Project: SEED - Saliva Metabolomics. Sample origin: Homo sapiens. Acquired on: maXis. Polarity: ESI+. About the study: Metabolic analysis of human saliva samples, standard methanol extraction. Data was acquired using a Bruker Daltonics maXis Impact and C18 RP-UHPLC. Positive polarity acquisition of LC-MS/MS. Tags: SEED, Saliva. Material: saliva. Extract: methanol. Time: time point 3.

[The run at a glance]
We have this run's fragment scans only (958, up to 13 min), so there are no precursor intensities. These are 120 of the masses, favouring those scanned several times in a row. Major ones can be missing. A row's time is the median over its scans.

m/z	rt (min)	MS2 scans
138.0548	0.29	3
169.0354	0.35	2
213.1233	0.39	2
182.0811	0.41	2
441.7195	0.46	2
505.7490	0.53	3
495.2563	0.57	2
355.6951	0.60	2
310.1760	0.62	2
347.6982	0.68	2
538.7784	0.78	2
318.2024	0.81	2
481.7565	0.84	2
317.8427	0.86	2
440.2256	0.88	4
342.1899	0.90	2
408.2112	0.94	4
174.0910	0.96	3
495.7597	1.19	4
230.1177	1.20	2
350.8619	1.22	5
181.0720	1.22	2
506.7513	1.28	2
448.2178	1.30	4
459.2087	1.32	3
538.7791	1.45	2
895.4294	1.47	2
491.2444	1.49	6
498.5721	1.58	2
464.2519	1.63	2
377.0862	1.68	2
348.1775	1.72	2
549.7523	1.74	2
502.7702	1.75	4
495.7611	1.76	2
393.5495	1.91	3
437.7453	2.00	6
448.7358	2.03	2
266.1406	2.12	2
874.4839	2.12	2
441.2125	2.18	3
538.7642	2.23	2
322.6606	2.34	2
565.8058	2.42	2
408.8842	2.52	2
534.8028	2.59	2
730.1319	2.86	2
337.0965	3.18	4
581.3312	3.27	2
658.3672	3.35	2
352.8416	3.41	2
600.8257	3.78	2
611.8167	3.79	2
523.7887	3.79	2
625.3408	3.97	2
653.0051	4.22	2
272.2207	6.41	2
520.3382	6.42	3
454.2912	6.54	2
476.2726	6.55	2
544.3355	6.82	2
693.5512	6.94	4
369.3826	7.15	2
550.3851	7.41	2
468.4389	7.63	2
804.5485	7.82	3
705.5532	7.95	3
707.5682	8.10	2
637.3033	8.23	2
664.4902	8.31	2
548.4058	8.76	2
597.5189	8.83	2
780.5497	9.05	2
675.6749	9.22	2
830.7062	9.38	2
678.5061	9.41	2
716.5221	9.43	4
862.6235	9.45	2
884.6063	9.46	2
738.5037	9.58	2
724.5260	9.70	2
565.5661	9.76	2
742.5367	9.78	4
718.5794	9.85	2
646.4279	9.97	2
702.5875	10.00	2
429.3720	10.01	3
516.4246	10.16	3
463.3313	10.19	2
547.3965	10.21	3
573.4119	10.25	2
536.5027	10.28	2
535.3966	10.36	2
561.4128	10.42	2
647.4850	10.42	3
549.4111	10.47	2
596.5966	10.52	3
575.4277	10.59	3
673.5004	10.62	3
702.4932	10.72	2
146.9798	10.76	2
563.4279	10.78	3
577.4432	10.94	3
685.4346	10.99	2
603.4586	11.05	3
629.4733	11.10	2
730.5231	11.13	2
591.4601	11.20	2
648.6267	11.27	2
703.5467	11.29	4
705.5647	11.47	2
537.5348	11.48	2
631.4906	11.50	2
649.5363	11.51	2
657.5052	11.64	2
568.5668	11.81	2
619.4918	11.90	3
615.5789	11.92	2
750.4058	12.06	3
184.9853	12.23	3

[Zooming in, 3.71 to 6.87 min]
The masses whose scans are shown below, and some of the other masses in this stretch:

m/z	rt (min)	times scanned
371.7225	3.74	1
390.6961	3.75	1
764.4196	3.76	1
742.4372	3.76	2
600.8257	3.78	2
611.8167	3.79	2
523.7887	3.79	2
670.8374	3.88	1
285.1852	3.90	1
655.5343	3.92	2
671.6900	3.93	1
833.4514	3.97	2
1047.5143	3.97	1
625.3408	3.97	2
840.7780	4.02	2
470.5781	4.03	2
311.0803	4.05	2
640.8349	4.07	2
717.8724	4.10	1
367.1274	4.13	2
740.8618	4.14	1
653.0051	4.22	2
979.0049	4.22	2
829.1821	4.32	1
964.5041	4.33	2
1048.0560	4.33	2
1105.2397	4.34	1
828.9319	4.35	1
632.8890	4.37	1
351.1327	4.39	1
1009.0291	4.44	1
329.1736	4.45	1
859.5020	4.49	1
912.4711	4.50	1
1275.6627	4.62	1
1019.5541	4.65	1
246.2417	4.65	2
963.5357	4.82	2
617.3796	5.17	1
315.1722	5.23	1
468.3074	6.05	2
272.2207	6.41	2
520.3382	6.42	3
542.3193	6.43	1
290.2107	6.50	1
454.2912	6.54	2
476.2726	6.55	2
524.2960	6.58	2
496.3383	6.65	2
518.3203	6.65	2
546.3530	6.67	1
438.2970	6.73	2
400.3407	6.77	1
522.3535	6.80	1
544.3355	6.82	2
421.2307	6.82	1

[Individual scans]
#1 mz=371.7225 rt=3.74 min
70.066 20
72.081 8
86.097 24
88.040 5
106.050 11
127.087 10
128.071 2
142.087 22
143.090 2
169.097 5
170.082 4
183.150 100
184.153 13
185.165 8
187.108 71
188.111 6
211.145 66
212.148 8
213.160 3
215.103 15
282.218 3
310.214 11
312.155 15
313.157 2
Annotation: By mass alone: 142.087 C7H12NO2+, 127.087 C6H11N2O+, 106.050 C3H8NO3+, 86.097 C5H12N+, 72.081 C4H10N+, 70.066 C4H8N+. Commonly read as 86.097 (leucine or isoleucine immonium), 70.066 (proline immonium), though other structures fit.

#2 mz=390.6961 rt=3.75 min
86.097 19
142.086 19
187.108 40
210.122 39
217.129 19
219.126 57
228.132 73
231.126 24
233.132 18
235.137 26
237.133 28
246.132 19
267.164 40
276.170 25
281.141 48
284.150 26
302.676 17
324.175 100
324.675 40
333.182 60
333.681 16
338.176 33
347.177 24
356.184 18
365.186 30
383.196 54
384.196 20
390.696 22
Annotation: By mass alone: 142.086 C7H12NO2+, 86.097 C5H12N+. Commonly read as 86.097 (leucine or isoleucine immonium), though other structures fit.

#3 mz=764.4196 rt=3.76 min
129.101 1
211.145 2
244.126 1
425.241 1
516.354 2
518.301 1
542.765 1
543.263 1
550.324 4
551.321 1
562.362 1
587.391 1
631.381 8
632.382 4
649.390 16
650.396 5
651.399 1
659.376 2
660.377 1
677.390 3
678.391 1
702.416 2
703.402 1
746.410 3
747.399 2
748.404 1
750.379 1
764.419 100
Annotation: Tentative composition C34H59N7NaO11+. Another ion of the same compound would help confirm this. Confidence 0.73.
Peak assignments: 764.419 C34H59N7NaO11+ (precursor); 703.402 C33H56N6NaO9+ (loss of CH3NO2); 702.416 C33H57N7NaO8+ (loss of CH2O3); 129.101 C6H13N2O+

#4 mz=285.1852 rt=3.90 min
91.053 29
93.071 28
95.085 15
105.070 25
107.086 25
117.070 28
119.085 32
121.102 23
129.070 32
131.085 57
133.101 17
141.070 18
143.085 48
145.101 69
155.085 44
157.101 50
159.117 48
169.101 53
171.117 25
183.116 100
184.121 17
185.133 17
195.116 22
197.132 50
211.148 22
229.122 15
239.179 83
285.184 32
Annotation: Composition C19H25O2+; not identified further. Confidence 0.99.
Peak assignments: 285.184 C19H25O2+ (precursor); 239.179 C18H23+ (loss of CH2O2); 229.122 C15H17O2+ (loss of C4H8); 211.148 C16H19+ (loss of C3H6O2); 197.132 C15H17+ (loss of C4H8O2); 195.116 C15H15+ (loss of C4H10O2); 183.116 C14H15+; 171.117 C13H15+; 169.101 C13H13+; 159.117 C12H15+; 157.101 C12H13+; 155.085 C12H11+; 145.101 C11H13+; 143.085 C11H11+; 141.070 C11H9+; 133.101 C10H13+; 131.085 C10H11+; 129.070 C10H9+; 121.102 C9H13+; 119.085 C9H11+; 117.070 C9H9+; 107.086 C8H11+; 105.070 C8H9+; 95.085 C7H11+; 93.071 C7H9+; 91.053 C7H7+

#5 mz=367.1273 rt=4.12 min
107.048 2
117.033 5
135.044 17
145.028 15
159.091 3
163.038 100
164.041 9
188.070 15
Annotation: Neutral formula C20H18N2O5 ([M+H]+); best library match N-Caffeoyltryptophan, SMILES O=C(C=Cc1ccc(O)c(O)c1)NC(Cc1c[nH]c2ccccc12)C(=O)O.
Peak assignments: 188.070 C11H10NO2+ (*C(Cc1c[nH]c2ccccc12)C(=O)O); 163.038 C9H7O3+ caffeoyl acylium; 159.091 C10H11N2+ tryptophan immonium; 145.028 C9H5O2+; 135.044 C8H7O2+ (*C=Cc1ccc(O)c(O)c1); 117.033 C8H5O+; 107.048 C7H7O+

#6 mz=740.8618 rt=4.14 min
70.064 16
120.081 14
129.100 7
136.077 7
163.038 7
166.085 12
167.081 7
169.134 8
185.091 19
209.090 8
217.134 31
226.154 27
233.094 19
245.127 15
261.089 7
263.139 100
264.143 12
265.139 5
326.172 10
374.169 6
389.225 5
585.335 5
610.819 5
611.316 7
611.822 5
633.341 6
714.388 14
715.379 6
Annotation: By mass alone: 120.081 C8H10N+, 70.064 C4H8N+. Commonly read as 70.064 (proline immonium), though other structures fit.

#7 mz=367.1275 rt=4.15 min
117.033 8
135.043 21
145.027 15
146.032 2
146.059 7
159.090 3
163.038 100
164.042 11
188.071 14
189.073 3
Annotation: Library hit: N-Caffeoyltryptophan; C20H18N2O5; [M+H]+; c1c(C=CC(=O)NC(Cc2c[nH]c3ccccc23)C(=O)O)ccc(O)c1O.
Peak assignments: 188.071 C11H10NO2+ (*C(Cc1c[nH]c2ccccc12)C(=O)O); 163.038 C9H7O3+ caffeoyl acylium; 159.090 C10H11N2+ tryptophan immonium; 146.059 C9H8NO+; 145.027 C9H5O2+; 135.043 C8H7O2+ (*C=Cc1ccc(O)c(O)c1); 117.033 C8H5O+

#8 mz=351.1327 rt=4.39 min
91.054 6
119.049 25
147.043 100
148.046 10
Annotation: Likely formula C20H18N2O4 ([M+H]+, ion C20H19N2O4+). Confidence 0.97.
Structure candidates for C20H18N2O4 [M+H]+, most likely first: O=C(C=Cc1ccc(O)cc1)NC(Cc1c[nH]c2ccccc12)C(=O)O, p=0.38; something else, p=0.62
Peak assignments: 147.043 C9H7O2+; 119.049 C8H7O+; 91.054 C7H7+

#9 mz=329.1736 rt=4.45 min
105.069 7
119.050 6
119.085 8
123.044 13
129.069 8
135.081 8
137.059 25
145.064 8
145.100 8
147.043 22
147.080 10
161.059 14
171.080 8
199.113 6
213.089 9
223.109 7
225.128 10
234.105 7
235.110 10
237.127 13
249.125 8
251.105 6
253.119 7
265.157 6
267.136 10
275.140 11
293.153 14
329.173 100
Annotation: Composition C20H25O4+; not identified further. Confidence 0.99.
Peak assignments: 329.173 C20H25O4+ (precursor); 293.153 C20H21O2+ (loss of 2 H2O); 275.140 C20H19O+ (loss of 3 H2O); 267.136 C18H19O2+ (loss of C2H6O2); 265.157 C19H21O+ (loss of CH2O2 + H2O); 251.105 C17H15O2+; 249.125 C18H17O+; 237.127 C17H17O+ (loss of C3H8O3); 235.110 C17H15O+; 225.128 C16H17O+; 213.089 C14H13O2+; 171.080 C12H11O+; 161.059 C10H9O2+; 147.080 C10H11O+; 147.043 C9H7O2+; 145.100 C11H13+; 145.064 C10H9O+; 137.059 C8H9O2+; 129.069 C10H9+; 123.044 C7H7O2+; 119.085 C9H11+; 105.069 C8H9+

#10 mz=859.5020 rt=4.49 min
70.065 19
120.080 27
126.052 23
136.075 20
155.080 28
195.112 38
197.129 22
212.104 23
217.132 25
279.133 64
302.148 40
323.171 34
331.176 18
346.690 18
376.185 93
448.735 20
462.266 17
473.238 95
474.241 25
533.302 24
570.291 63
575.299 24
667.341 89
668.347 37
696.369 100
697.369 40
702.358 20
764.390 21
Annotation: By mass alone: 120.080 C8H10N+, 70.065 C4H8N+. Commonly read as 120.080 (phenylalanine immonium), 70.065 (proline immonium), though other structures fit.

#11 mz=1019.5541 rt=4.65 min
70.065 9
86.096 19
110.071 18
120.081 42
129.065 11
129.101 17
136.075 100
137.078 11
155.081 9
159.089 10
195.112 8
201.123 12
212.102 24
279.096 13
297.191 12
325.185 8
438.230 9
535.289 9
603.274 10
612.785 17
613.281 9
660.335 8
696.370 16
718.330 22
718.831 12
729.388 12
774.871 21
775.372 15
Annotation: By mass alone: 129.065 C5H9N2O2+, 120.081 C8H10N+, 86.096 C5H12N+, 70.065 C4H8N+. Commonly read as 120.081 (phenylalanine immonium), 86.096 (leucine or isoleucine immonium), though other structures fit.

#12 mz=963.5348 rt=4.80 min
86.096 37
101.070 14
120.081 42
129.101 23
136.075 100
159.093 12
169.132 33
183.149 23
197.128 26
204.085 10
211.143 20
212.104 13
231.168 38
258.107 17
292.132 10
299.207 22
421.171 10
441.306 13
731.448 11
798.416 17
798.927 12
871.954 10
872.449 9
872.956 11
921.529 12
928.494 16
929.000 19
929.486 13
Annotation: Mass differences fit H2O + NH3 to 928.494. By mass alone: 120.081 C8H10N+, 101.070 C4H9N2O+, 86.096 C5H12N+. Commonly read as 120.081 (phenylalanine immonium), 86.096 (leucine or isoleucine immonium), though other structures fit.

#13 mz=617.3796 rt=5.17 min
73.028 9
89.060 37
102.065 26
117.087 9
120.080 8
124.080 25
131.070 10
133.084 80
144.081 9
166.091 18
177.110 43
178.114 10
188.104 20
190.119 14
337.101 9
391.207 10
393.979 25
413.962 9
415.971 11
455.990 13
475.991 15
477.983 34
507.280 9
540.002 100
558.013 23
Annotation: By mass alone: 144.081 C10H10N+, 120.080 C8H10N+, 102.065 C3H8N3O+, 89.060 C4H9O2+, 73.028 C3H5O2+. Commonly read as 89.060 (polyethylene glycol unit), though other structures fit.

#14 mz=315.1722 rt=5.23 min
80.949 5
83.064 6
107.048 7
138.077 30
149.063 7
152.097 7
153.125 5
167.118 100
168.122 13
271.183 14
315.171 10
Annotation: Ranked ion formulas (unconfirmed): C15H27N2O3S+ 0.09. Mass differences fit CO2 to 271.183. By mass alone: 167.118 C9H15N2O+.

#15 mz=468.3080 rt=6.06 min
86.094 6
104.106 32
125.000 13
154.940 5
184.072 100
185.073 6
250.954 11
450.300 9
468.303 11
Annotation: Fragments are those of a lysophosphatidylcholine. Mass fits LPC 14:0, C22H46NO7P, as [M+H]+.
Peak assignments: 468.303 C22H47NO7P+ (precursor); 184.072 C5H15NO4P+; 125.000 C2H6O4P+; 104.106 C5H14NO+

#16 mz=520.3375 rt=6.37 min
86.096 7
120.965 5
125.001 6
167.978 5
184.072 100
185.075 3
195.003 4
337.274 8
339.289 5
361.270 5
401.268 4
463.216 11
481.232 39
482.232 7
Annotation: Likely formula C26H50NO7P ([M+H]+, ion C26H51NO7P+). Confidence 0.92.
Peak assignments: 401.268 C25H37O4+; 339.289 C21H39O3+; 337.274 C21H37O3+; 184.072 C5H15NO4P+; 86.096 C5H12N+

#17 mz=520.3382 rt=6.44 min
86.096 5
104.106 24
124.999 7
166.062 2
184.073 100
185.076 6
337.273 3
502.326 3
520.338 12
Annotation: Level 3: LPC 18:2 | C26H50NO7P | [M+H]+.
Peak assignments: 520.338 C26H51NO7P+ (precursor); 184.073 C5H15NO4P+; 124.999 C2H6O4P+; 104.106 C5H14NO+; 86.096 C5H12N+

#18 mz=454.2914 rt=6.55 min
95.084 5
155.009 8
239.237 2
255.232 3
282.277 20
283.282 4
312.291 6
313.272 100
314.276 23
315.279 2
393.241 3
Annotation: lysophosphatidylethanolamine; LPE 16:0; C21H44NO7P; [M+H]+.
Peak assignments: 313.272 C19H37O3+; 282.277 C18H36NO+; 155.009 C3H8O5P+

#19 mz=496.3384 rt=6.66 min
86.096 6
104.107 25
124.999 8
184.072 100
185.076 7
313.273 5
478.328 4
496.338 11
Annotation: Lipid: LPC 16:0 (C24H50NO7P, [M+H]+).
Peak assignments: 496.338 C24H51NO7P+ (precursor); 478.328 C24H49NO6P+ (loss of H2O); 313.273 C19H37O3+; 184.072 C5H15NO4P+; 124.999 C2H6O4P+; 104.107 C5H14NO+; 86.096 C5H12N+

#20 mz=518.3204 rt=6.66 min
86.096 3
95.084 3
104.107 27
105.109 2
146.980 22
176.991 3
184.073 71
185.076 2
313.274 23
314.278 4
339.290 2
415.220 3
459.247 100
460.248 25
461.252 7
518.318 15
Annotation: Comes out with scan 19, and together they fit one molecule, C24H50NO7P, as [M+H]+ there and [M+Na]+ here. Tentative: LPC 16:0 (C24H50NO7P, [M+Na]+).
Peak assignments: 518.318 C24H50NNaO7P+ (precursor); 459.247 C21H41NaO7P+ (loss of C3H9N); 415.220 C19H37NaO6P+; 313.274 C19H37O3+; 176.991 C3H7NaO5P+; 146.980 C2H5NaO4P+; 104.107 C5H14NO+; 95.084 C7H11+; 86.096 C5H12N+

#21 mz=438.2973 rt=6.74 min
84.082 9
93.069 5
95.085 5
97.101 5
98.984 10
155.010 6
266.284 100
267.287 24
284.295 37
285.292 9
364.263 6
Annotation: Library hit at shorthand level: LPE O-16:1 | C21H44NO6P | [M+H]+.
Peak assignments: 284.295 C18H38NO+; 266.284 C18H36N+; 155.010 C3H8O5P+; 98.984 H4O4P+; 97.101 C7H13+; 95.085 C7H11+

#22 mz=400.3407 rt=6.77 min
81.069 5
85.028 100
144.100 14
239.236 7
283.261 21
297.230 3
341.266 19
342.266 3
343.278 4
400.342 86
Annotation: Level 3: CAR 16:0 | C23H45NO4 | [M+H]+.
Peak assignments: 400.342 C23H46NO4+ (precursor); 341.266 C20H37O4+ (loss of C3H9N); 283.261 C18H35O2+; 239.236 C16H31O+; 85.028 C4H5O2+; 81.069 C6H9+

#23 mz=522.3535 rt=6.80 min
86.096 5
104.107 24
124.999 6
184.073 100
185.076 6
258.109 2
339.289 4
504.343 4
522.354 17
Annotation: lysophosphatidylcholine; LPC 18:1; C26H52NO7P; [M+H]+.
Peak assignments: 522.354 C26H53NO7P+ (precursor); 504.343 C26H51NO6P+ (loss of H2O); 184.073 C5H15NO4P+; 124.999 C2H6O4P+; 104.107 C5H14NO+; 86.096 C5H12N+

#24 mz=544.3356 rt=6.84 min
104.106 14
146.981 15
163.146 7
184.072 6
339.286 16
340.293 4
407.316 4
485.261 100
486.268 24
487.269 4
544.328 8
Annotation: Appears at about the same time as scan 23, and the two masses fit one molecule, C26H52NO7P, as [M+H]+ there and [M+Na]+ here. The ion is then C26H52NNaO7P+.
Peak assignments: 485.261 C23H43NaO7P+ (loss of C3H9N); 339.286 C19H40NaO3+; 163.146 C12H19+; 146.981 C2H5NaO4P+; 104.106 C5H14NO+

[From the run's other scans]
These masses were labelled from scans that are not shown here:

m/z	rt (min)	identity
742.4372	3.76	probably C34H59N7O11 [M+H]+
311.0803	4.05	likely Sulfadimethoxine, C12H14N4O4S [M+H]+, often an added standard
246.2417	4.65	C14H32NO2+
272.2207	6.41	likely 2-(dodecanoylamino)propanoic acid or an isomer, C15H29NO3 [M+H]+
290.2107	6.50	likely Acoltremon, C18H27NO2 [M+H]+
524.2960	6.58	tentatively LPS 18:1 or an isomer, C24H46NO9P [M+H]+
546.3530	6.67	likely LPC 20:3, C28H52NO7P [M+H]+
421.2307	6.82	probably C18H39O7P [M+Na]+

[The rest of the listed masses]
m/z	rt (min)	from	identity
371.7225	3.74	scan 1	unlabelled
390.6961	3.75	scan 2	unlabelled
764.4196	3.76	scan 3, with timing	probably [M+Na]+ of the molecule that gives 742.4372 (C34H59N7O11)
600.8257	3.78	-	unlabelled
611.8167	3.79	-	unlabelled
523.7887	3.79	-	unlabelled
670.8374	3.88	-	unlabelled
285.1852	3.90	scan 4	C19H25O2+
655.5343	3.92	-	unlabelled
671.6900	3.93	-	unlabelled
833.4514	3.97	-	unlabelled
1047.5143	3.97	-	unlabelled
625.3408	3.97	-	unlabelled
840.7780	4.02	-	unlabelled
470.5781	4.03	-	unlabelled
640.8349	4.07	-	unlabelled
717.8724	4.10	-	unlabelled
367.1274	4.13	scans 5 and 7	putatively N-Caffeoyltryptophan, C20H18N2O5 [M+H]+
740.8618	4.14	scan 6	unlabelled
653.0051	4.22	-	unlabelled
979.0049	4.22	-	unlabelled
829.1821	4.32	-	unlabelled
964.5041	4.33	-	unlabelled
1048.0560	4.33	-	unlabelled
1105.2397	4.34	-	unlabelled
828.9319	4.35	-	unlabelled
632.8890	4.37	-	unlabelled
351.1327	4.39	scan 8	probably C20H18N2O4 [M+H]+
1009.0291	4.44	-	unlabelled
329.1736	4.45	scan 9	C20H25O4+
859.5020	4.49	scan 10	unlabelled
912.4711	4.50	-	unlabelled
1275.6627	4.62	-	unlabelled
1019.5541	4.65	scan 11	unlabelled
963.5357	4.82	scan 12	unlabelled
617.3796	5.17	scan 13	unlabelled
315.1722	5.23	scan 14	unlabelled
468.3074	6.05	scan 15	LPC 14:0, C22H46NO7P [M+H]+
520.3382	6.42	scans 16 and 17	LPC 18:2, C26H50NO7P [M+H]+
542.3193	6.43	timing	probably [M+Na]+ of the molecule that gives 520.3382 (LPC 18:2)
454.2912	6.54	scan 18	LPE 16:0, C21H44NO7P [M+H]+
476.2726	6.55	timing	probably [M+Na]+ of the molecule that gives 454.2912 (LPE 16:0)
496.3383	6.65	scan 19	LPC 16:0, C24H50NO7P [M+H]+
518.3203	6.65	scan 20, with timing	probably [M+Na]+ of the molecule that gives 496.3383 (LPC 16:0)
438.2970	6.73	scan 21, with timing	putatively LPE O-16:1, C21H44NO6P [M+H]+, though it may just be [M+K]+ of the molecule that gives 400.3407 (CAR 16:0)
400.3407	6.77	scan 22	CAR 16:0, C23H45NO4 [M+H]+
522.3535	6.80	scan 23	LPC 18:1, C26H52NO7P [M+H]+
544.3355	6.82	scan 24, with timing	probably [M+Na]+ of the molecule that gives 522.3535 (LPC 18:1)

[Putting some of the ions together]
- At 3.76 min, 2 masses probably come from one molecule, C34H59N7O11: 742.4372 [M+H]+ and 764.4196 [M+Na]+.
- At 6.42 min, 2 masses probably come from one molecule, LPC 18:2 (C26H50NO7P): 520.3382 [M+H]+ and 542.3193 [M+Na]+.
- At 6.54 min, 2 masses probably come from one molecule, LPE 16:0 (C21H44NO7P): 454.2912 [M+H]+ and 476.2726 [M+Na]+.
- At 6.65 min, 2 masses probably come from one molecule, LPC 16:0 (C24H50NO7P): 496.3383 [M+H]+ and 518.3203 [M+Na]+.
- At 6.80 min, 2 masses probably come from one molecule, LPC 18:1 (C26H52NO7P): 522.3535 [M+H]+ and 544.3355 [M+Na]+.